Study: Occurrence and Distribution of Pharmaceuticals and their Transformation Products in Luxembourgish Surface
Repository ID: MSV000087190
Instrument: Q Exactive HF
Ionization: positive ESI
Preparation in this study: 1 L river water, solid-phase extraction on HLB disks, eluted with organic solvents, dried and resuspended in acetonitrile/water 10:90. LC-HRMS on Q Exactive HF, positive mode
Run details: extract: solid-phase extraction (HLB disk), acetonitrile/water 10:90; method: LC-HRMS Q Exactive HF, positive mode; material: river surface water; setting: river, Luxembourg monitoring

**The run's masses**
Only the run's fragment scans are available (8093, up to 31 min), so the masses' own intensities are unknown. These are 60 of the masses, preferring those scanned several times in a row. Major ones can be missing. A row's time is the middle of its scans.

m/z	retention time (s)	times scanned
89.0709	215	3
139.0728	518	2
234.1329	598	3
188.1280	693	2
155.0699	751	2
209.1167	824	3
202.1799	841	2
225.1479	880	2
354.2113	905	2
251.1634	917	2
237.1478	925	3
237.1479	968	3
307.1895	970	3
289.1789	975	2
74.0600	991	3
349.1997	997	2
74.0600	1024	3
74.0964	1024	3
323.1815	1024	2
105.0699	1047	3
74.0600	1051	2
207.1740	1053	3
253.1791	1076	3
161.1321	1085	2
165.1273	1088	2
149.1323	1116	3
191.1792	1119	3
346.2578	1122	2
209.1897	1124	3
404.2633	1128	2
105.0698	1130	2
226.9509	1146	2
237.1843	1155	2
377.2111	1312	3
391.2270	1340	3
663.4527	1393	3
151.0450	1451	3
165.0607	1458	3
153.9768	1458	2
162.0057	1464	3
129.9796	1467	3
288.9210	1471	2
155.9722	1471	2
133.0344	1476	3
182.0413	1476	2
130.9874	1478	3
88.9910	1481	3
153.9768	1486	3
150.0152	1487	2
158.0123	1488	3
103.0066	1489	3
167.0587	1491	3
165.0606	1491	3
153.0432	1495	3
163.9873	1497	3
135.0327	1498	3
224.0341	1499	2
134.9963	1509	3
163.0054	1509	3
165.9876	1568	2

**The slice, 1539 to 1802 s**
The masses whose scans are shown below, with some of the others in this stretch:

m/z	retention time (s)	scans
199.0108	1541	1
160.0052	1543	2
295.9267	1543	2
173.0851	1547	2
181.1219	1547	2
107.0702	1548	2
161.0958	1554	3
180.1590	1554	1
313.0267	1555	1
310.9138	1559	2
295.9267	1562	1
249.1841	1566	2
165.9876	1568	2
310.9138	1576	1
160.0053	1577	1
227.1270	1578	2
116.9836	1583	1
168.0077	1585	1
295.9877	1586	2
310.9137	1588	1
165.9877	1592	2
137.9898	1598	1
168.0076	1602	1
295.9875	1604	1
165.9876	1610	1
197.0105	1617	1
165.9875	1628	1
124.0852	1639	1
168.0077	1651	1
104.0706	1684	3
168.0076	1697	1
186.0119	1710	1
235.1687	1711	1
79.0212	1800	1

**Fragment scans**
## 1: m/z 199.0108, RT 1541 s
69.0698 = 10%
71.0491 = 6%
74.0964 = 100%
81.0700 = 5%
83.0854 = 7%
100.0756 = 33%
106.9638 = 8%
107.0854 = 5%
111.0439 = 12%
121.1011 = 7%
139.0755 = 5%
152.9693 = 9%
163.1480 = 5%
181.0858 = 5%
Reads as nickel adduct ion (NiC4H13O5+). This scan alone may not settle the call.

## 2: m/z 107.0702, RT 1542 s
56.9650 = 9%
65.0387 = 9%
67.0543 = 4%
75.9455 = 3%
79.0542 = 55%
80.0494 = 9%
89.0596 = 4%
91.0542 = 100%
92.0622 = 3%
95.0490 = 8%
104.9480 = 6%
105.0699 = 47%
Ion formula probably C4H11O3+. The call may need more than this one scan.

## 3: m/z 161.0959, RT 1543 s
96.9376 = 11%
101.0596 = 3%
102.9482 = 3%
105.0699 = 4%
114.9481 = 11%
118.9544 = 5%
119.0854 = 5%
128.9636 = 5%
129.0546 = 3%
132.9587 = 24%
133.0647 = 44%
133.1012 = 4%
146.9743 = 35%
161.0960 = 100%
Composition C11H13O+; not identified further.

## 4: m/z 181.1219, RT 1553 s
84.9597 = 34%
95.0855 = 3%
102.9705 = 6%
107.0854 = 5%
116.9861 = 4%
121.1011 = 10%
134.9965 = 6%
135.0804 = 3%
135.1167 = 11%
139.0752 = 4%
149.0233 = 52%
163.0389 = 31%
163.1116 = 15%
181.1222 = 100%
C11H17O2+; most likely C11H16O2 as [M+H]+. No structure assigned.

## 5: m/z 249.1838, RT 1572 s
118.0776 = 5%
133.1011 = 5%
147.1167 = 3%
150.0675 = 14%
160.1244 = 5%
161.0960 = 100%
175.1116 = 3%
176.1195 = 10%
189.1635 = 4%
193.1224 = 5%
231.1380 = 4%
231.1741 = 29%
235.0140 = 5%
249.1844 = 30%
C16H25O2+; most likely C16H24O2 as [M+H]+. No structure assigned.
Annotated peaks: 133.1011 = C10H13+; 150.0675 = C9H10O2+•; 161.0960 = C11H13O+ (C5H12O lost); 189.1635 = C14H21+ (C2H4O2 lost); 193.1224 = C12H17O2+ (C4H8 lost); 231.1741 = C16H23O+ (H2O lost); 249.1844 = C16H25O2+ precursor

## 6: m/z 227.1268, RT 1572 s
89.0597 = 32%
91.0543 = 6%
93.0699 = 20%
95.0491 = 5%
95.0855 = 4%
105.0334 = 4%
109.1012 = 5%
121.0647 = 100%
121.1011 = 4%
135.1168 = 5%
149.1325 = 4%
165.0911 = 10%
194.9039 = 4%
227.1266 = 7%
C12H19O4+; most likely C12H18O4 as [M+H]+. No structure assigned.
Candidates for C12H18O4 [M+H]+, with the chance of each: 2-[2-(2-phenoxyethoxy)ethoxy]ethanol, OCCOCCOCCOc1ccccc1, p=28%; not listed, p=72%
Annotated peaks: 89.0597 = C4H9O2+; 91.0543 = C7H7+; 93.0699 = C7H9+; 95.0491 = C6H7O+; 105.0334 = C7H5O+; 109.1012 = C8H13+; 121.0647 = C8H9O+; 121.1011 = C9H13+; 135.1168 = C10H15+ (C2H4O4 lost); 165.0911 = C10H13O2+ (C2H6O2 lost); 227.1266 = C12H19O4+ precursor

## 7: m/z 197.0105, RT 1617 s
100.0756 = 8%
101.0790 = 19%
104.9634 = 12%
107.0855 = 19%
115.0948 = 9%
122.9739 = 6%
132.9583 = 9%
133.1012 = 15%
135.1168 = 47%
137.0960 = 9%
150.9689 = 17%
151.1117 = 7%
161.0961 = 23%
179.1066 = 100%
Neutral losses: C2H6O to 150.9689. Formula: undetermined. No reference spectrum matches.

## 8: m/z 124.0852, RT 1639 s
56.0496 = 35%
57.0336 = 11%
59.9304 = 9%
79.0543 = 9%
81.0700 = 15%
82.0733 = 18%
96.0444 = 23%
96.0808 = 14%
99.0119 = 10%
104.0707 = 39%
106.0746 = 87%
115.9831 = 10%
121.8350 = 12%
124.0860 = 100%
Neutral losses: H2O to 106.0746. Fragments with one fitting formula: 96.0808 C6H10N+, 81.0700 C6H9+, 79.0543 C6H7+, 56.0496 C3H6N+. Formula: undetermined. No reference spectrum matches.

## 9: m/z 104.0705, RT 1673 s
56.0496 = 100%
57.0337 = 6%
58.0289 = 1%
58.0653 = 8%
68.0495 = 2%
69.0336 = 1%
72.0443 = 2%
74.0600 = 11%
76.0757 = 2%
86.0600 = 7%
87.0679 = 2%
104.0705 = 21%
Level 3: related to the [M+H]+ ion of threonine, CC(O)C(N)C(=O)O, with -O (-15.9949 Da). So [M+H]+ of C4H9NO2. Most simply one oxygen fewer (a deoxy form), position undetermined. The formula is firmer than the structure.
Annotated peaks: 56.0496 = C3H6N+ (CH4O2 lost); 57.0337 = C3H5O+ (CH5NO lost); 58.0289 = C2H4NO+ (C2H6O lost); 58.0653 = C3H8N+ (CH2O2 lost); 68.0495 = C4H6N+ (2 H2O lost); 69.0336 = C4H5O+ (H2O + NH3 lost); 74.0600 = C3H8NO+ (CH2O lost); 86.0600 = C4H8NO+ (H2O lost); 104.0705 = C4H10NO2+ precursor

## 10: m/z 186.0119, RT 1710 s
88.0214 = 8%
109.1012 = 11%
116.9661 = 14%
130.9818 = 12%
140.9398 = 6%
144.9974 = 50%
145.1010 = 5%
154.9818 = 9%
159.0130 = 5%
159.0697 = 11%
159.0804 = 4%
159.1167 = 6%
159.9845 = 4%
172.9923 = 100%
Formula: undetermined. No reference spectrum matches.

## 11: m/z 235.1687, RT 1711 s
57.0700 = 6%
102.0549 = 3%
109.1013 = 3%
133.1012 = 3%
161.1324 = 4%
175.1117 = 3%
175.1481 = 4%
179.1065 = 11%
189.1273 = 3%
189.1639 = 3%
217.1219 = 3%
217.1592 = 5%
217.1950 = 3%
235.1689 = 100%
Composition C15H23O2+; not identified further.
Annotated peaks: 57.0700 = C4H9+; 109.1013 = C8H13+; 133.1012 = C10H13+; 161.1324 = C12H17+ (C3H6O2 lost); 175.1117 = C12H15O+ (C3H8O lost); 175.1481 = C13H19+ (C2H4O2 lost); 179.1065 = C11H15O2+ (C4H8 lost); 189.1273 = C13H17O+ (C2H6O lost); 189.1639 = C14H21+ (CH2O2 lost); 217.1592 = C15H21O+ (H2O lost); 235.1689 = C15H23O2+ precursor

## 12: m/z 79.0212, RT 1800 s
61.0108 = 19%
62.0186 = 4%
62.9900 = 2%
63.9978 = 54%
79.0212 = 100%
Best structure, with high confidence: Dimethyl sulfoxide, C[S+](C)[O-] (C2H6OS, [M+H]+).
Candidates for C2H6OS [M+H]+, with the chance of each: Dimethyl sulfoxide, C[S+](C)[O-], p=90%; not listed, p=10%
Annotated peaks: 61.0108 = C2H5S+ (H2O lost); 79.0212 = C2H7OS+ precursor

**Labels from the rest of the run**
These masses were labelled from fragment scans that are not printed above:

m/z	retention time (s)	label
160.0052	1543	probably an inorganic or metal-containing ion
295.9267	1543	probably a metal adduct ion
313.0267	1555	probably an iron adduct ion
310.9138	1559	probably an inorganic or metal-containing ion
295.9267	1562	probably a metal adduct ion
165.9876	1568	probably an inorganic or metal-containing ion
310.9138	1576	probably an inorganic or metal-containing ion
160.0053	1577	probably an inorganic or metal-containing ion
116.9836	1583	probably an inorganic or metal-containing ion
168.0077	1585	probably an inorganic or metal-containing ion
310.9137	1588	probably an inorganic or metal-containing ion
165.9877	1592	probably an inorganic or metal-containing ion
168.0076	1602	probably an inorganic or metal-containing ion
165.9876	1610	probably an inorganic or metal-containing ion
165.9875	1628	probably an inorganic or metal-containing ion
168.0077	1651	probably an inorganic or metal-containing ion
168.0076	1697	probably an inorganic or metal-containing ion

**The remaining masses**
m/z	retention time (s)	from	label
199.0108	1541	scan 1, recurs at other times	probably a nickel adduct ion (perhaps background, or a peak's tail)
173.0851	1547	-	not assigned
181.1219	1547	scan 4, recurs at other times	probably C11H16O2 [M+H]+ (perhaps background, or a peak's tail)
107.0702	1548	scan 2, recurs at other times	tentatively C4H11O3+ (perhaps background, or a peak's tail)
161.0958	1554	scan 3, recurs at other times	probably C11H13O+ (perhaps background, or a peak's tail)
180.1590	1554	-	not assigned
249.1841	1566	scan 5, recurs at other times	probably C16H24O2 [M+H]+ (perhaps background, or a peak's tail)
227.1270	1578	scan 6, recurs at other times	probably C12H18O4 [M+H]+ (perhaps background, or a peak's tail)
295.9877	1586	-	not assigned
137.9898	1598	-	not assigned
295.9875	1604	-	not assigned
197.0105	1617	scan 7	not assigned
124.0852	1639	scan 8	not assigned
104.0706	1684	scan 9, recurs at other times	probably C4H9NO2 [M+H]+ (perhaps background, or a peak's tail)
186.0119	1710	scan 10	not assigned
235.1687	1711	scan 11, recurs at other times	C15H23O2+ (perhaps background, or a peak's tail)
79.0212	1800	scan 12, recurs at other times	Dimethyl sulfoxide, C2H6OS [M+H]+, usually a lab contaminant (perhaps background, or a peak's tail)